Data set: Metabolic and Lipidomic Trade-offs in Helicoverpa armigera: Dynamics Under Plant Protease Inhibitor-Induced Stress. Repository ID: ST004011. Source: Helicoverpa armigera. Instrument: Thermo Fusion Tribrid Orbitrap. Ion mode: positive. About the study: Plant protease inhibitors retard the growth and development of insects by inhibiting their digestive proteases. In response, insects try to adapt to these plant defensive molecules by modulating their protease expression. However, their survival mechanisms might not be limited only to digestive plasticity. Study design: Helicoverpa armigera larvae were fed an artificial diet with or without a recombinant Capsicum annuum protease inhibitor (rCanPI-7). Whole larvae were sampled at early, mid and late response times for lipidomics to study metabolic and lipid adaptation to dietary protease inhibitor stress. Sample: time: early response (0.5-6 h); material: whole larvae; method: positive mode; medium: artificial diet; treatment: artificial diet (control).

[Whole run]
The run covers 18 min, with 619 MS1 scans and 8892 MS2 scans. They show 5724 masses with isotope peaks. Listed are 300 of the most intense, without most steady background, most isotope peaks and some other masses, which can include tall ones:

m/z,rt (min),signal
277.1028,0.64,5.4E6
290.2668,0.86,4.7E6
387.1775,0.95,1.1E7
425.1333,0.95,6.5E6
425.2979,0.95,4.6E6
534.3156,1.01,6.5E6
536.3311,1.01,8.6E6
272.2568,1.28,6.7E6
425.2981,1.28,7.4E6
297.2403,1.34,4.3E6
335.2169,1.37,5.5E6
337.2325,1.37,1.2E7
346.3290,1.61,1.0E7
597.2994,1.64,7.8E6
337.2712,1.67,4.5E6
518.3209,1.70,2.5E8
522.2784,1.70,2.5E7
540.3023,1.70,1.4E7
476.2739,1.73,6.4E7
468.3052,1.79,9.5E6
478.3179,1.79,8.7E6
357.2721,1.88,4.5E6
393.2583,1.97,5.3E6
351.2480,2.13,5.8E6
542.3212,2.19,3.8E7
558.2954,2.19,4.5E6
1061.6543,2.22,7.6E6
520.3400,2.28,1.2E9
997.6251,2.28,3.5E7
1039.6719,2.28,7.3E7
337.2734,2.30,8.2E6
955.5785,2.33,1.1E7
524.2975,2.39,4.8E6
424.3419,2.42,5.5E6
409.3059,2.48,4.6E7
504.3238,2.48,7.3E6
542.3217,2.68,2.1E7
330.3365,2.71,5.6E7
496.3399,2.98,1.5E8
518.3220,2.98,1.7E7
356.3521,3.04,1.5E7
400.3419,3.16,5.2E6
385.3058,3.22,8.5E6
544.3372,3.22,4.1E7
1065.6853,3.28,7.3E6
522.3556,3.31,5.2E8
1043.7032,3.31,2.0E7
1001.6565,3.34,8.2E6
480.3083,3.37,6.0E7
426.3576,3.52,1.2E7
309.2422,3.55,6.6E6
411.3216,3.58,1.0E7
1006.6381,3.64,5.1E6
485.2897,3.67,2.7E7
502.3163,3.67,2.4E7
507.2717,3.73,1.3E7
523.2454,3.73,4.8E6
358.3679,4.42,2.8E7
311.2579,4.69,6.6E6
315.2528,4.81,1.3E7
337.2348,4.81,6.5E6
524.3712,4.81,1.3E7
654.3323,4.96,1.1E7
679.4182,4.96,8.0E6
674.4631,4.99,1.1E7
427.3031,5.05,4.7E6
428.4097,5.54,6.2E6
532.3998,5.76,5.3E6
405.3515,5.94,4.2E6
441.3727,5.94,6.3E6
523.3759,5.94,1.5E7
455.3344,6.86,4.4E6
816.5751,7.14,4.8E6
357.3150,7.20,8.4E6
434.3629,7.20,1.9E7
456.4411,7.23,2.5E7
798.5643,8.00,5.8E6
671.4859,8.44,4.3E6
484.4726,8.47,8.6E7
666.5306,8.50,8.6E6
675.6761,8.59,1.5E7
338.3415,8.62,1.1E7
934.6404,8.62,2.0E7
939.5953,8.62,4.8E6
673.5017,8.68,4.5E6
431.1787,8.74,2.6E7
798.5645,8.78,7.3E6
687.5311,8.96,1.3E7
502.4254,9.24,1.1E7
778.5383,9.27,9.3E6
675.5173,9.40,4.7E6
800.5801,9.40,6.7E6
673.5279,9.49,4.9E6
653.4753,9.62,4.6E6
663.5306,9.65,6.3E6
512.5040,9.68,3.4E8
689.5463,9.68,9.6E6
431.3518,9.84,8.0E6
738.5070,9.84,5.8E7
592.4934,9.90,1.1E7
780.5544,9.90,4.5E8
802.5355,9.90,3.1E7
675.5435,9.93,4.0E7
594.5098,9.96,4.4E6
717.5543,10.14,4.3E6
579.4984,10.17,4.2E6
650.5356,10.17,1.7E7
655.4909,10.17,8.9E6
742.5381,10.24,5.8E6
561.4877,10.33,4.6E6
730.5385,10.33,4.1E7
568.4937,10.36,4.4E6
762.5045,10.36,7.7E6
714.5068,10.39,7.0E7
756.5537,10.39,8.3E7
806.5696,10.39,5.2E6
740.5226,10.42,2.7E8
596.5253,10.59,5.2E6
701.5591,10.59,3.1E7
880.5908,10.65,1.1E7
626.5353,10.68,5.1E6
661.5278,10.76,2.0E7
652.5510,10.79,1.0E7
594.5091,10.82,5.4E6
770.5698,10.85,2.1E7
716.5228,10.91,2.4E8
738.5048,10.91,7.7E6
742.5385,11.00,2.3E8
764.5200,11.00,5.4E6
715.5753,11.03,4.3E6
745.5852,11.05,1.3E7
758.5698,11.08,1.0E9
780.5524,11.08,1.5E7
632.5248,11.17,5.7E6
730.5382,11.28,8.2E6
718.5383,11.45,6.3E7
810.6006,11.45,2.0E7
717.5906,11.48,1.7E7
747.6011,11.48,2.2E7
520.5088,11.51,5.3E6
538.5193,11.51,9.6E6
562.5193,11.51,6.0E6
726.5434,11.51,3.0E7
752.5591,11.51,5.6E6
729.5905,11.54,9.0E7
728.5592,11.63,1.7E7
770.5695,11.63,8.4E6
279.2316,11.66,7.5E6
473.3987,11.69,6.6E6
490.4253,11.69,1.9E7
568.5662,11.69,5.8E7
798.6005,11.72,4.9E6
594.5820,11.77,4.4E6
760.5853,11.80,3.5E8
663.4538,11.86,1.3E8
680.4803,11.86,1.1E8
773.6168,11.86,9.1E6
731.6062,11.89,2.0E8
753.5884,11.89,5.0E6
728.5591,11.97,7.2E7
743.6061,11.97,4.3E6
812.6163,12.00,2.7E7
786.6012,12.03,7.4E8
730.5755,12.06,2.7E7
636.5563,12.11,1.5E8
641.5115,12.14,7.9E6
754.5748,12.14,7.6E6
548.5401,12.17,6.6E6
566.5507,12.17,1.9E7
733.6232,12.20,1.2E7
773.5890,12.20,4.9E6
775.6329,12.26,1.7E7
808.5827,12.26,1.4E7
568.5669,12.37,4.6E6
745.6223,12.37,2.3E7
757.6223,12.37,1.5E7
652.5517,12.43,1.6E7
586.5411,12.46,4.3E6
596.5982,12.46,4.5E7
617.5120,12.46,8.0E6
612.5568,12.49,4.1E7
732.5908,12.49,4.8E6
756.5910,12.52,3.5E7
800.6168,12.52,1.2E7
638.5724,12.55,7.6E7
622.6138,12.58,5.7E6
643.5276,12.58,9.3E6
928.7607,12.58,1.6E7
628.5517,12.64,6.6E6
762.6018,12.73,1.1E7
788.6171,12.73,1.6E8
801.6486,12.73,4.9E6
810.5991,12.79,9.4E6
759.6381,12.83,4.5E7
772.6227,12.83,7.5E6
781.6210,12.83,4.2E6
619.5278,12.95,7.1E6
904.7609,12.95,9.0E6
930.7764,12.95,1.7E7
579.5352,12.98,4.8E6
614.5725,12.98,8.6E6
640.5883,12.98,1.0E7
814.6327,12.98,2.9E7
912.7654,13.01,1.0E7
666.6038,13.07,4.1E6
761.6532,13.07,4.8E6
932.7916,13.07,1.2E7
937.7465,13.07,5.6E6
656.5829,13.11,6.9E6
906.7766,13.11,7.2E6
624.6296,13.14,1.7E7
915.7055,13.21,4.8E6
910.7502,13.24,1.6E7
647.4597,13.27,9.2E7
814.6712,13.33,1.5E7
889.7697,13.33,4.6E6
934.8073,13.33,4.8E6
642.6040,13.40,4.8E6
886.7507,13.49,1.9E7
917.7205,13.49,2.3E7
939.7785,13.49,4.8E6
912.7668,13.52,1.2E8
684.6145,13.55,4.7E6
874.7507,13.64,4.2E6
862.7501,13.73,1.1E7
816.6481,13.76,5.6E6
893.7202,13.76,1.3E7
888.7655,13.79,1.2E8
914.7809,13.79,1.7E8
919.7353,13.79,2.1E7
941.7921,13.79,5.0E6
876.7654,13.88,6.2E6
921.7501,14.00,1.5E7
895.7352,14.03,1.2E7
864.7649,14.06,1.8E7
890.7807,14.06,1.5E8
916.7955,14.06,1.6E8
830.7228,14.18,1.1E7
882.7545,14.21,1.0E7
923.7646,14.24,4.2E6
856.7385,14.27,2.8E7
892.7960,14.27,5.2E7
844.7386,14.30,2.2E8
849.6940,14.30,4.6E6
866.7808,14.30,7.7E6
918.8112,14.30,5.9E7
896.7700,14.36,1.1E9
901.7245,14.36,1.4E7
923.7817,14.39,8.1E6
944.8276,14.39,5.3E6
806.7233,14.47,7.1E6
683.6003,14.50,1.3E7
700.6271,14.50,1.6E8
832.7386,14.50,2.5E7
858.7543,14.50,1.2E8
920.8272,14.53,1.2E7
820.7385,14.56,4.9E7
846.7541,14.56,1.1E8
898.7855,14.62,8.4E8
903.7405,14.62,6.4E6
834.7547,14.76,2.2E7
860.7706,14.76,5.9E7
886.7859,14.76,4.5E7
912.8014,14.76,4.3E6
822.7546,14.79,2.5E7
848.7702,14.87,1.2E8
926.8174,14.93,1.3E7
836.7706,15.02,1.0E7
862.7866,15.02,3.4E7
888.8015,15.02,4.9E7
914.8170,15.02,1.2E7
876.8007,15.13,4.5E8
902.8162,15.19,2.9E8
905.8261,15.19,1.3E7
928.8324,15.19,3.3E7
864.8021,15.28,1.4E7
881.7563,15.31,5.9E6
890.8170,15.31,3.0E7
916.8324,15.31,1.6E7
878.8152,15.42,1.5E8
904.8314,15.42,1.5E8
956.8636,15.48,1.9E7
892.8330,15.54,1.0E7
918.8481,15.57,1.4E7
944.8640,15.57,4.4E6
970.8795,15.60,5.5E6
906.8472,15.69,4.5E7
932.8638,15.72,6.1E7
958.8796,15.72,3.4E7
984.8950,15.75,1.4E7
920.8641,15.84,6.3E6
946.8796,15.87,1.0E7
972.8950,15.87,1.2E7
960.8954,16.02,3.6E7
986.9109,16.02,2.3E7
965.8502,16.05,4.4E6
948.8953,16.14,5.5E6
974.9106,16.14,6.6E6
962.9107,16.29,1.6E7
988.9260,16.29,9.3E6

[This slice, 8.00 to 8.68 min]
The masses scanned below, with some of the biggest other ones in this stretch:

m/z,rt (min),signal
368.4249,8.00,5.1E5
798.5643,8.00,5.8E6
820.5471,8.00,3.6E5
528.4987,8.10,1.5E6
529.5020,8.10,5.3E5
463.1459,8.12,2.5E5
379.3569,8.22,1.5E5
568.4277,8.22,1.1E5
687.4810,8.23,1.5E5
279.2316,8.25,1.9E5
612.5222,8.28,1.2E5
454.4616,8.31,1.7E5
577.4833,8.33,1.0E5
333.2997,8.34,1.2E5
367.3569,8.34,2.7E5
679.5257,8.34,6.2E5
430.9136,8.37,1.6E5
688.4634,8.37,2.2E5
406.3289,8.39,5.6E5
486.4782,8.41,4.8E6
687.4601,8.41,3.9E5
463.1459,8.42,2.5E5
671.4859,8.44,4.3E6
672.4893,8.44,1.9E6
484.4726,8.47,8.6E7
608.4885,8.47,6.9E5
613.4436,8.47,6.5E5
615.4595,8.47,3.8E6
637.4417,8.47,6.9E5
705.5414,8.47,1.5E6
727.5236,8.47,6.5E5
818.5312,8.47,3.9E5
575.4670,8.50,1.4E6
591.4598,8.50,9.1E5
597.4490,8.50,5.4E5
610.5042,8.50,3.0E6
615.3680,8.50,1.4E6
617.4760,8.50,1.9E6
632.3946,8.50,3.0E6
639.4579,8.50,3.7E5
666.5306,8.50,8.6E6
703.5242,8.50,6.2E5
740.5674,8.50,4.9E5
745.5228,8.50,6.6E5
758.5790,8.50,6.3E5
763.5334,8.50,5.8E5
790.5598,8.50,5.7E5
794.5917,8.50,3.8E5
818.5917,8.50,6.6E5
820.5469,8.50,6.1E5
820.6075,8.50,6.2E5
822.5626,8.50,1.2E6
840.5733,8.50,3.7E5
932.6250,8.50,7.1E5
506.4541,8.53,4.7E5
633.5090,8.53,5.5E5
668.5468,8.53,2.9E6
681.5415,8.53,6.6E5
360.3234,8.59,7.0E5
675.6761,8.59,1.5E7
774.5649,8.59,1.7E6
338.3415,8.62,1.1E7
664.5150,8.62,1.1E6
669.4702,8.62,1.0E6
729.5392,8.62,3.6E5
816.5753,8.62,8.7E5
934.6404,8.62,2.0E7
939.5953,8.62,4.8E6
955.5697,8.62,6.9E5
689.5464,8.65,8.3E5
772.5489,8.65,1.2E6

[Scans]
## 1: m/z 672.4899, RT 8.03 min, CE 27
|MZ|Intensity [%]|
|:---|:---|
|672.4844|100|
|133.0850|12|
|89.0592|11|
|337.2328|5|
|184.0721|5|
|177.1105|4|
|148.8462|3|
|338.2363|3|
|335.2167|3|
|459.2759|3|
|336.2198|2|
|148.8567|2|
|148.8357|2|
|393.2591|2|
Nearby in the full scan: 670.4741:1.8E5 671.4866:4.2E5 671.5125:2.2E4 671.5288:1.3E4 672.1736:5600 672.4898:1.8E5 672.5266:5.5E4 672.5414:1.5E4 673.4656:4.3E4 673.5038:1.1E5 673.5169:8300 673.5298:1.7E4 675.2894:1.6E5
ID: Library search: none. Formula: undetermined. By mass alone: 133.0850 C6H13O3+, 89.0592 C4H9O2+.

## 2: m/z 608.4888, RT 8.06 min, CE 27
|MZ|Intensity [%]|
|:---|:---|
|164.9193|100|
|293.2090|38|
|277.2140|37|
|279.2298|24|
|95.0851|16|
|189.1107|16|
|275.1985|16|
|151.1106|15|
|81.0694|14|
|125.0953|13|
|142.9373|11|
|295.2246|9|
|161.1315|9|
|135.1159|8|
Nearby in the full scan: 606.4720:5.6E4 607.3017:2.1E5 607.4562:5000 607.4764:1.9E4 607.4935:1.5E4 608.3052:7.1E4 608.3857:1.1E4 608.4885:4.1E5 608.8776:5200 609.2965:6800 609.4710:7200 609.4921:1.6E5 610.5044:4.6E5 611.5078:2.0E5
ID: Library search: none. Formula: undetermined. By mass alone: 161.1315 C12H17+, 151.1106 C10H15O+, 125.0953 C8H13O+, 95.0851 C7H11+, 81.0694 C6H9+.

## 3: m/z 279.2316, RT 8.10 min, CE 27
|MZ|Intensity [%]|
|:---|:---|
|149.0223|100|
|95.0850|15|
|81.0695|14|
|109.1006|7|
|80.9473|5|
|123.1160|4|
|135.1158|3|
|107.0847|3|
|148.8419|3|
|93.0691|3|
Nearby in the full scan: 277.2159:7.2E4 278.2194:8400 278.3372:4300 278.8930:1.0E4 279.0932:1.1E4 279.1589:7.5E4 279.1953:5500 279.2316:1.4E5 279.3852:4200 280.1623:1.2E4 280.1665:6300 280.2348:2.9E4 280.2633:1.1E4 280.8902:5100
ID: Peaks explained: 109.1006 C8H13+, 95.0850 C7H11+, 81.0695 C6H9+. Ion formula C18H31O2+; adduct and structure open. Some main peaks are unassigned, so the spectrum may be mixed.

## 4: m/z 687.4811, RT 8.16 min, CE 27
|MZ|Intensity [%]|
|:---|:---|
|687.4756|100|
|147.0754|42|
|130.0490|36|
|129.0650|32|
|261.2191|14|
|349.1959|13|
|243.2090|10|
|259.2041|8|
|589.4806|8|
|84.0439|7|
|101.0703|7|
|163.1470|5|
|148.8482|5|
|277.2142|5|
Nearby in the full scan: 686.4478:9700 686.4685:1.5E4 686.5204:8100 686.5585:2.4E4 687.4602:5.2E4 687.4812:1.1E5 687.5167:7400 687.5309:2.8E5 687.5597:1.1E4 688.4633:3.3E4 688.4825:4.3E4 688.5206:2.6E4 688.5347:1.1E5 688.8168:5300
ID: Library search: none. Formula: undetermined. By mass alone: 147.0754 C5H11N2O3+, 130.0490 C5H8NO3+, 129.0650 C5H9N2O2+, 101.0703 C4H9N2O+, 84.0439 C4H6NO+. The spectrum may be mixed.

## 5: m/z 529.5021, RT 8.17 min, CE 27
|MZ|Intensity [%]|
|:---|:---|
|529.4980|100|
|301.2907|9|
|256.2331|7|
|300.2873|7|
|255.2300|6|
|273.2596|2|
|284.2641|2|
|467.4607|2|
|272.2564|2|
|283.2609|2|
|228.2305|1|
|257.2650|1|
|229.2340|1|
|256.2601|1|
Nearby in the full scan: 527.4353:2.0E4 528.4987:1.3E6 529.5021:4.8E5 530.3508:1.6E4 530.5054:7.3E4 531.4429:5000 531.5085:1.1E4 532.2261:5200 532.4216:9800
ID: Ion formula C32H66NO4+; adduct and structure open. The selected precursor is its M+1 isotope peak.

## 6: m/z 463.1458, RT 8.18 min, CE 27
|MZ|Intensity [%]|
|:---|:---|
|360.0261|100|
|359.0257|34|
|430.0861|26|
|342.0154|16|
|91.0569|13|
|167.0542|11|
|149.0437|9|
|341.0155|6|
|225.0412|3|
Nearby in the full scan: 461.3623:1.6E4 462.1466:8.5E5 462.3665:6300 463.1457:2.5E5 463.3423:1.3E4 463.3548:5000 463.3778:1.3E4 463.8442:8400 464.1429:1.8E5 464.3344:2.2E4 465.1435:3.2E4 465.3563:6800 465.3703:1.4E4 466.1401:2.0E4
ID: Reads as siloxane background ion. A better scan would help confirm this. Confidence 0.93.

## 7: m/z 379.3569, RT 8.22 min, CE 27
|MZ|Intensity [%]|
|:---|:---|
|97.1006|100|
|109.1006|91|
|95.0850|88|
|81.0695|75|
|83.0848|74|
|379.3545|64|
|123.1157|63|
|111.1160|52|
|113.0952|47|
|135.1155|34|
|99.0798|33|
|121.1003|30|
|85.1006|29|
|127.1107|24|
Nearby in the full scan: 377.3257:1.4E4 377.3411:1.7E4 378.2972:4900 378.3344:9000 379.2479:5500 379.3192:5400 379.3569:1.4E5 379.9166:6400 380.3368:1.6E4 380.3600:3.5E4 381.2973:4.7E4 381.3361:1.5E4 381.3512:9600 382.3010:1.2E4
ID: Ion formula C25H47O2+; adduct and structure open. Confidence 0.98.

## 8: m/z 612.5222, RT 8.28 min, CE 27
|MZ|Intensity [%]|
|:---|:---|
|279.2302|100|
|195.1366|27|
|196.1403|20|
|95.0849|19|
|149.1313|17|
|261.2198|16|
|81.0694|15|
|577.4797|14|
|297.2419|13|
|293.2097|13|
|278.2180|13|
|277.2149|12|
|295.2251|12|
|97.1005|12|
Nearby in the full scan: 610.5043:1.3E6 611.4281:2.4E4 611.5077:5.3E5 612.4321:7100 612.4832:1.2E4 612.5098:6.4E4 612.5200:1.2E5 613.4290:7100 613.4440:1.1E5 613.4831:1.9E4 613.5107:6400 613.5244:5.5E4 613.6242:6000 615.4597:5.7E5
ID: Ion C36H70NO6+, likely [M+NH4]+ of C36H66O6; structure open. A better scan would help confirm this. Confidence 0.74.

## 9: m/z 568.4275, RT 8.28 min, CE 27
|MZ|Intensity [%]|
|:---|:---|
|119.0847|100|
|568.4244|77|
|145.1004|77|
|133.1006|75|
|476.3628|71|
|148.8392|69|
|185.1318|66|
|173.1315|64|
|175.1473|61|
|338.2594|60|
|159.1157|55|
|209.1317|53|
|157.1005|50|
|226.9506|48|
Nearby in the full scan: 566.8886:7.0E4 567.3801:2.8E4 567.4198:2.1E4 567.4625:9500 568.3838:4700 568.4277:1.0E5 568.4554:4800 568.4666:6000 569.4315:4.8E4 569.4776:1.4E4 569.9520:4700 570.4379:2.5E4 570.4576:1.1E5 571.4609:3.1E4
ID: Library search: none. Tentative formulas, best first: C36H59NO2P+ 0.12. By mass alone: 173.1315 C13H17+, 159.1157 C12H15+, 145.1004 C11H13+, 133.1006 C10H13+, 119.0847 C9H11+.

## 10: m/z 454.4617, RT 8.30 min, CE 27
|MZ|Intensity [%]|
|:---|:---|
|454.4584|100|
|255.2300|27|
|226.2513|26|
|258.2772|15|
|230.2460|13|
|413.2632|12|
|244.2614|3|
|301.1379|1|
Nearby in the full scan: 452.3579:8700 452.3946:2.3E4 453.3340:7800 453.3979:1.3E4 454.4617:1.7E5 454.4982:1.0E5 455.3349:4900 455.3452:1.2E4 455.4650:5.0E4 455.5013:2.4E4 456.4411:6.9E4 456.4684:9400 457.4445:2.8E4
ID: Tentative composition C29H60NO2+. Confidence 0.76.

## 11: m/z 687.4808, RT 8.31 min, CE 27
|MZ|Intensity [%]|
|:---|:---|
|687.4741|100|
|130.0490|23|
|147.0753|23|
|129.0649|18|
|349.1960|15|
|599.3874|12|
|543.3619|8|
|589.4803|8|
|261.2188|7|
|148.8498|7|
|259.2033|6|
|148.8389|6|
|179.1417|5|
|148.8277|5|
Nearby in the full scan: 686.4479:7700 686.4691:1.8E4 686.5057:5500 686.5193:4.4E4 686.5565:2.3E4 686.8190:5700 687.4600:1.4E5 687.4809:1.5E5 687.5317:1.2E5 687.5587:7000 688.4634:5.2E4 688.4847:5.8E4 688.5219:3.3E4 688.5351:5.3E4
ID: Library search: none. Formula: undetermined. By mass alone: 147.0753 C5H11N2O3+, 130.0490 C5H8NO3+, 129.0649 C5H9N2O2+. The spectrum may be mixed.

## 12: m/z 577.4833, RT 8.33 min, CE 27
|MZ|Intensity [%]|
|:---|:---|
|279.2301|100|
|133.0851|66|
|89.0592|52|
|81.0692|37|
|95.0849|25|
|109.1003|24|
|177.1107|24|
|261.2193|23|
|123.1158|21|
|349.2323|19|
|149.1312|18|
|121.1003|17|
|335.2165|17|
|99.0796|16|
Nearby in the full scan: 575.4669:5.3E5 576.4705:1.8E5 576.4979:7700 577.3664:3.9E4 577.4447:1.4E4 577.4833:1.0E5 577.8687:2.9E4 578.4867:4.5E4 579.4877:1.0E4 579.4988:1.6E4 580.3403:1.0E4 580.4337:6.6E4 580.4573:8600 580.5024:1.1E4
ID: Fragments: 279.2301 C18H31O2+, 81.0692 C6H9+. Tentative composition C36H65O5+.

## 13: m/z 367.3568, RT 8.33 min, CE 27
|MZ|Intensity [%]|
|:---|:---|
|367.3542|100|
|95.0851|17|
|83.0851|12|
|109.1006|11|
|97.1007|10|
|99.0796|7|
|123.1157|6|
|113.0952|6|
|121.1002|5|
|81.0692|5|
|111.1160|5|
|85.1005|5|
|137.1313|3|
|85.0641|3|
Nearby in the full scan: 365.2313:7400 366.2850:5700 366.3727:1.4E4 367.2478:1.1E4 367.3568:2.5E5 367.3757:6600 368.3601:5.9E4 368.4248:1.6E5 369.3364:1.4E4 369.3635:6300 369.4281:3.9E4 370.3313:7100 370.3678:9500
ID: Ion formula C24H47O2+; adduct and structure open. Confidence 1.00.

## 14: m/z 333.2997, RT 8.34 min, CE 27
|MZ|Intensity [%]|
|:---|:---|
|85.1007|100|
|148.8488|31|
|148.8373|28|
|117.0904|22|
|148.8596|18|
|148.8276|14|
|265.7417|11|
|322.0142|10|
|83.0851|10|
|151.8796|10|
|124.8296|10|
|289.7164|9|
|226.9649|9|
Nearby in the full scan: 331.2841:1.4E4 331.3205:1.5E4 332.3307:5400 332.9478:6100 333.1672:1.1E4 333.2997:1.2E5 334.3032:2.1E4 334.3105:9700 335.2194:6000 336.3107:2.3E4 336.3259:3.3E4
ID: Tentative composition C19H41O4+. Confidence 0.69.
Ranked candidates for C19H40O4 [M+H]+:
  2-[2-(2-tridecoxyethoxy)ethoxy]ethanol, CCCCCCCCCCCCCOCCOCCOCCO: 0.09
  1-[1-(1-decoxypropan-2-yloxy)propan-2-yloxy]propan-2-ol, CCCCCCCCCCOCC(C)OCC(C)OCC(C)O: 0.09
  none of these: 0.82

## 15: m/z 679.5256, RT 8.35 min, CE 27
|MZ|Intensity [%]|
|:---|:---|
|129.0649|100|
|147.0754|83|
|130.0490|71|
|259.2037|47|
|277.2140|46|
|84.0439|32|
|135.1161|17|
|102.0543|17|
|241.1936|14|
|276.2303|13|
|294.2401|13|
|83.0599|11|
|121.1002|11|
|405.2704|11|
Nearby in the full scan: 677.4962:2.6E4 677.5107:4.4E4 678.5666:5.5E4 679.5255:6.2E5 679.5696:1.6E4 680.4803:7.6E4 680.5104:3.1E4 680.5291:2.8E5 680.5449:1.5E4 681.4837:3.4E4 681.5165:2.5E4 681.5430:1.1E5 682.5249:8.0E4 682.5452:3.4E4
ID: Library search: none. Formula: undetermined. By mass alone: 147.0754 C5H11N2O3+, 135.1161 C10H15+, 130.0490 C5H8NO3+, 129.0649 C5H9N2O2+, 84.0439 C4H6NO+.

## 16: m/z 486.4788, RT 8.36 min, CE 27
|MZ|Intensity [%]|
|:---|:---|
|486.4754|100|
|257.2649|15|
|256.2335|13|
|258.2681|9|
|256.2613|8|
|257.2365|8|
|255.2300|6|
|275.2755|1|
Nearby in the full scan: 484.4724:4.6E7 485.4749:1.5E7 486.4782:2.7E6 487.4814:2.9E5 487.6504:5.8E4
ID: Tentative composition C30H62NO3+. The selected precursor is its M+2 isotope peak.

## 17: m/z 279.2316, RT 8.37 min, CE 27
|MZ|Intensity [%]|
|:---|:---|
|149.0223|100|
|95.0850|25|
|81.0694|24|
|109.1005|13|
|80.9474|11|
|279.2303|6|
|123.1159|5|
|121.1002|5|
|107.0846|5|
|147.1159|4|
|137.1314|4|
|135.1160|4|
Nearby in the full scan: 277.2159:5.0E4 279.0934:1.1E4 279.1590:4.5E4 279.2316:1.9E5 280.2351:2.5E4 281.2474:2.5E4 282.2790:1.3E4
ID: Ion formula C18H31O2+; adduct and structure open. May be an in-source fragment. Some main peaks are unassigned, so the spectrum may be mixed.

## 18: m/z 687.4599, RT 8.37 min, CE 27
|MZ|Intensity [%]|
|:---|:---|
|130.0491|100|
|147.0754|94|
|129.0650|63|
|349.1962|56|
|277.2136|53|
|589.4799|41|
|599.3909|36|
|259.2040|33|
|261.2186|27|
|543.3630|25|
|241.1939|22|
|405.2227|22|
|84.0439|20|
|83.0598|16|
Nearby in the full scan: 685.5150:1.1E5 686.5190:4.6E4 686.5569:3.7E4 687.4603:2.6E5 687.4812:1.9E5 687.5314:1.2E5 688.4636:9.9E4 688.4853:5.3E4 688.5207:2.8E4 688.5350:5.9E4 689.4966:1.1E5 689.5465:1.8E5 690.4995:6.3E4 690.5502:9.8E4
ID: Ion formula C39H68KO7+; adduct and structure open. Another ion of the same compound would help confirm this. The spectrum may be mixed.

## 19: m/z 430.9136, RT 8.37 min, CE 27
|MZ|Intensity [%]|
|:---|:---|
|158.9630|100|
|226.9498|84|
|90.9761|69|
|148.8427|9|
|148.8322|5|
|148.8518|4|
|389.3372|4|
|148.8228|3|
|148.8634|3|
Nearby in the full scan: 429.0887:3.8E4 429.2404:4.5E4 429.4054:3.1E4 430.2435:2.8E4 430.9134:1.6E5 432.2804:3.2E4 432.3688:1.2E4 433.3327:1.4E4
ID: Reads as salt cluster ion. Confidence 0.84.

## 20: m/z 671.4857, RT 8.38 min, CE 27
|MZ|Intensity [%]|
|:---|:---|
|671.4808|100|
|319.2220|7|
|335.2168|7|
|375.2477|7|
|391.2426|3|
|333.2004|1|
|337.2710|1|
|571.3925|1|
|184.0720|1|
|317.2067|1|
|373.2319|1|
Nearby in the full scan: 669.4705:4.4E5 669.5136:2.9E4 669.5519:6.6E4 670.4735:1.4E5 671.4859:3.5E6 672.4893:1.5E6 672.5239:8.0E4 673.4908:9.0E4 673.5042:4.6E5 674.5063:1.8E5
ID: Tentative composition C39H68NaO7+.

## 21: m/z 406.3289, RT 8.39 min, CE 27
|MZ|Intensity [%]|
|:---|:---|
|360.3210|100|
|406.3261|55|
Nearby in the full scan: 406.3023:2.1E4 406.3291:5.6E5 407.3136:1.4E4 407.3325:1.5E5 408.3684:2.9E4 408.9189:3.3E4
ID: Tentative composition C23H45NNaO3+. A better scan would help confirm this. Confidence 0.82.
Ranked candidates for C23H45NO3 [M+Na]+:
  11-(dodecanoylamino)undecanoic acid, CCCCCCCCCCCC(=O)NCCCCCCCCCCC(=O)O: 0.05
  Serinolamide A, CCCCCCCCCCCCCC=CCCC(=O)N(C)C(CO)COC: 0.03
  none of these: 0.92

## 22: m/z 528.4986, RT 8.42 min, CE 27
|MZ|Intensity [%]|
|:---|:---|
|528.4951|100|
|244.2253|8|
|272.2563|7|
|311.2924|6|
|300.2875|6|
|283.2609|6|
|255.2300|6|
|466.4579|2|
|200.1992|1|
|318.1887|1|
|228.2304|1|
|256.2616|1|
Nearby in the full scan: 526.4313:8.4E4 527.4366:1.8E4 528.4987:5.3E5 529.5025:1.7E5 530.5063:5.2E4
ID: Tentative composition C32H66NO4+. This spectrum alone may not be enough to confirm it. Confidence 0.82.

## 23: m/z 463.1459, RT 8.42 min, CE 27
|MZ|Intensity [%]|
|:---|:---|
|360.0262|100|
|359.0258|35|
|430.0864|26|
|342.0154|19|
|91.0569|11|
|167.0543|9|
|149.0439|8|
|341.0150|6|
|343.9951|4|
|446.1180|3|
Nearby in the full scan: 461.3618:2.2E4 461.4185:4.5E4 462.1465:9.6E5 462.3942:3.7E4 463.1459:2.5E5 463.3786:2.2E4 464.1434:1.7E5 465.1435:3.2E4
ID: Reads as siloxane background ion. A better scan would help confirm this. Confidence 0.93.

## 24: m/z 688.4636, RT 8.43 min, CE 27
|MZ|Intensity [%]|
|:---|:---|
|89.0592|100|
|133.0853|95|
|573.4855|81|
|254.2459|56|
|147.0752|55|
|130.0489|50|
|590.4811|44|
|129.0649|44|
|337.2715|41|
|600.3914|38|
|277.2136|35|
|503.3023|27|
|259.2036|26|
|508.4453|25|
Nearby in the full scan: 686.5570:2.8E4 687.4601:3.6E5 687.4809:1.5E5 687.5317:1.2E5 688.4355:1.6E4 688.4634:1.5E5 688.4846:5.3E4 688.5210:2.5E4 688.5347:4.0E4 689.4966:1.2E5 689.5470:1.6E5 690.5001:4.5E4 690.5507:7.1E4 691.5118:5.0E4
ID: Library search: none. Formula: undetermined. By mass alone: 147.0752 C5H11N2O3+, 133.0853 C6H13O3+, 130.0489 C5H8NO3+, 129.0649 C5H9N2O2+, 89.0592 C4H9O2+.

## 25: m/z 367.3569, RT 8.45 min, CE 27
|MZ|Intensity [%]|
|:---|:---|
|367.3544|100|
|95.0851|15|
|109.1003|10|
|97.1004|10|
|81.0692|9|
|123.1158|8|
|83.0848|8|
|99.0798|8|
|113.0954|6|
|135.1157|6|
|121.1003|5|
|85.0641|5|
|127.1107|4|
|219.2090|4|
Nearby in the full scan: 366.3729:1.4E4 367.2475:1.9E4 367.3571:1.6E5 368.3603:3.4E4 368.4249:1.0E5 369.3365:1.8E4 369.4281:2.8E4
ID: Fragments: 109.1003 C8H13+, 95.0851 C7H11+. Ion C24H47O2+, likely [M+H]+ of C24H46O2; structure open. Confidence 0.84.

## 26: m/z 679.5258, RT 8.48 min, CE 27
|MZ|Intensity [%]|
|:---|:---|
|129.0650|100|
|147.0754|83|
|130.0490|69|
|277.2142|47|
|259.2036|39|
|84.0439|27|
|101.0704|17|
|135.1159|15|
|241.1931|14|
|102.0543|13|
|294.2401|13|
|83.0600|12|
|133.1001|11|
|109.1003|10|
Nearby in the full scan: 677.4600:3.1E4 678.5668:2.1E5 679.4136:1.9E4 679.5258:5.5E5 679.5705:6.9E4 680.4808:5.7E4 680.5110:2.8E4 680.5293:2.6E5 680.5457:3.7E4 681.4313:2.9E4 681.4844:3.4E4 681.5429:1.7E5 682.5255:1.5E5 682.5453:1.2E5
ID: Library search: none. Formula: undetermined. By mass alone: 147.0754 C5H11N2O3+, 130.0490 C5H8NO3+, 129.0650 C5H9N2O2+, 101.0704 C4H9N2O+, 84.0439 C4H6NO+.

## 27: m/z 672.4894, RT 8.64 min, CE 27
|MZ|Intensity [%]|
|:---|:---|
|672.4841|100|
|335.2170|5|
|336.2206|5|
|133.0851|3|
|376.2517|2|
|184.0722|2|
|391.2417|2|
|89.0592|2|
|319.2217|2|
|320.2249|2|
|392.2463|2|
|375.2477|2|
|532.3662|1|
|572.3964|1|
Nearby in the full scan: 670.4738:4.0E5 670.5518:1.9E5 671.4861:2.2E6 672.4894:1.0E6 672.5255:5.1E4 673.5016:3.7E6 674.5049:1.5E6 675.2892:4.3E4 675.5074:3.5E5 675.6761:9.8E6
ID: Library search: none. Formula: undetermined. By mass alone: 133.0851 C6H13O3+, 89.0592 C4H9O2+.

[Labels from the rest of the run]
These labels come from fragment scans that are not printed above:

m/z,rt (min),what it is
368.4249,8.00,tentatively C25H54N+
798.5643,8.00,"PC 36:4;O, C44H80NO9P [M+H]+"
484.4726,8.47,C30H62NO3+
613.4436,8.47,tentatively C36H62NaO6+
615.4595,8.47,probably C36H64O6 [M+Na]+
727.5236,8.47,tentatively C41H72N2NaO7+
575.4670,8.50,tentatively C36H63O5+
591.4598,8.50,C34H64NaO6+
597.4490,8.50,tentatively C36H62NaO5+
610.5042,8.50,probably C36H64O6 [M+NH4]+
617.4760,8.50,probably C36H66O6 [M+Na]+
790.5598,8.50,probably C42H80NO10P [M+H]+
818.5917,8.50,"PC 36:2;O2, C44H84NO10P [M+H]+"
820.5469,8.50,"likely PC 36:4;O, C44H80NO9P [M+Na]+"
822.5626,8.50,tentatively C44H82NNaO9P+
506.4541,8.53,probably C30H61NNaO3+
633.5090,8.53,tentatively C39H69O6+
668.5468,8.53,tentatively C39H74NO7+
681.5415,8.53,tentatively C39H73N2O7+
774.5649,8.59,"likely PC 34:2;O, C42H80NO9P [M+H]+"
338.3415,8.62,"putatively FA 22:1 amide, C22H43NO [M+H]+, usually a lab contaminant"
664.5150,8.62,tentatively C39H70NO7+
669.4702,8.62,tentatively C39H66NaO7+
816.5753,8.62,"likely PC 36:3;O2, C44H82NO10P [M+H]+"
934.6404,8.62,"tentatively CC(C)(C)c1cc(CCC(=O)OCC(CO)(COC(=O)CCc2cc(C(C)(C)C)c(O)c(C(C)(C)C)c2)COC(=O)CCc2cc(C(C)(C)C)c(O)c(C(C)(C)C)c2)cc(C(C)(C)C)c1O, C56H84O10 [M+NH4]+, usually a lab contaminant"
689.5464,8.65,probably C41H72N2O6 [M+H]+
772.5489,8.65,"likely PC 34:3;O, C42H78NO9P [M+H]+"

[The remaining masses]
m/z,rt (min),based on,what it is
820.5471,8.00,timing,probably [M+Na]+ of the molecule that gives 798.5643 (PC 36:4;O)
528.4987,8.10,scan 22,tentatively C32H66NO4+
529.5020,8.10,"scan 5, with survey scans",probably an isotope peak of 528.4987
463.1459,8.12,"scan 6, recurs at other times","probably a siloxane background ion (perhaps background, or a peak's tail)"
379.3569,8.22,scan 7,C25H47O2+
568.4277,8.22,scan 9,no label
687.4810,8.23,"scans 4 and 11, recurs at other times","no label (perhaps background, or a peak's tail)"
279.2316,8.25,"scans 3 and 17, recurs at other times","probably C18H31O2+ (the spectrum may be mixed) (perhaps background, or a peak's tail)"
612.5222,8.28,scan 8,probably C36H66O6 [M+NH4]+
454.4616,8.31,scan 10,tentatively C29H60NO2+
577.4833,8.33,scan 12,tentatively C36H65O5+
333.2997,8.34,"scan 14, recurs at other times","tentatively C19H41O4+ (perhaps background, or a peak's tail)"
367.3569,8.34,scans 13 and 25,probably C24H46O2 [M+H]+
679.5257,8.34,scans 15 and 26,no label
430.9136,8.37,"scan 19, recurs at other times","probably a salt cluster ion (perhaps background, or a peak's tail)"
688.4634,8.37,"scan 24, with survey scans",probably an isotope peak of 687.4601
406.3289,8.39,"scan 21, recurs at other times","tentatively C23H45NNaO3+ (perhaps background, or a peak's tail)"
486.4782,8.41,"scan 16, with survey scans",probably an isotope peak of 484.4726
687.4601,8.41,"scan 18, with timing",probably [M+K]+ of the molecule that gives 671.4859 (tentatively C39H68O7)
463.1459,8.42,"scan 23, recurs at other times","probably a siloxane background ion (perhaps background, or a peak's tail)"
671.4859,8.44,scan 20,"tentatively C39H68NaO7+, which with 666.5306 and 687.4601 fits [M+Na]+ of C39H68O7"
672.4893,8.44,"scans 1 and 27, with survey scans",probably an isotope peak of 671.4859
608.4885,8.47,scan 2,no label
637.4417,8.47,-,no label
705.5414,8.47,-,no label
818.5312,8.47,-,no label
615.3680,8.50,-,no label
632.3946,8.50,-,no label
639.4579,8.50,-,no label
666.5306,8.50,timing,probably [M+NH4]+ of the molecule that gives 671.4859 (tentatively C39H68O7)
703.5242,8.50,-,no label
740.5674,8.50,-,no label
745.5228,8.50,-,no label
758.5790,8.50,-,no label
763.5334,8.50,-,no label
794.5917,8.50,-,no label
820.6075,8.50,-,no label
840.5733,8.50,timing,probably [M+Na]+ of the molecule that gives 818.5917 (PC 36:2;O2)
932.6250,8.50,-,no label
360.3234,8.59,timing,"probably [M+Na]+ of the molecule that gives 338.3415 (putatively FA 22:1 amide), usually a lab contaminant"
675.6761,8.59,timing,"probably [2M+H]+ of the molecule that gives 338.3415 (putatively FA 22:1 amide), usually a lab contaminant"
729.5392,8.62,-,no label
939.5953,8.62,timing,"probably [M+Na]+ of the molecule that gives 934.6404 (C56H84O10), usually a lab contaminant"
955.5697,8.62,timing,"probably [M+K]+ of the molecule that gives 934.6404 (C56H84O10), usually a lab contaminant"

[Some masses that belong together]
- At 8.00 min, 2 masses probably come from one molecule, PC 36:4;O (C44H80NO9P): 798.5643 [M+H]+ and 820.5471 [M+Na]+.
- At 8.44 min, 3 masses probably come from one molecule, C39H68O7: 671.4859 [M+Na]+, 666.5306 [M+NH4]+ and 687.4601 [M+K]+.
- At 8.50 min, 2 masses probably come from one molecule, PC 36:2;O2 (C44H84NO10P): 818.5917 [M+H]+ and 840.5733 [M+Na]+.
- At 8.62 min, 3 masses probably come from one molecule, putatively FA 22:1 amide (C22H43NO), usually a lab contaminant: 338.3415 [M+H]+, 360.3234 [M+Na]+ and 675.6761 [2M+H]+.
- At 8.62 min, 3 masses probably come from one molecule, tentatively CC(C)(C)c1cc(CCC(=O)OCC(CO)(COC(=O)CCc2cc(C(C)(C)C)c(O)c(C(C)(C)C)c2)COC(=O)CCc2cc(C(C)(C)C)c(O)c(C(C)(C)C)c2)cc(C(C)(C)C)c1O (C56H84O10), usually a lab contaminant: 934.6404 [M+NH4]+, 939.5953 [M+Na]+ and 955.5697 [M+K]+.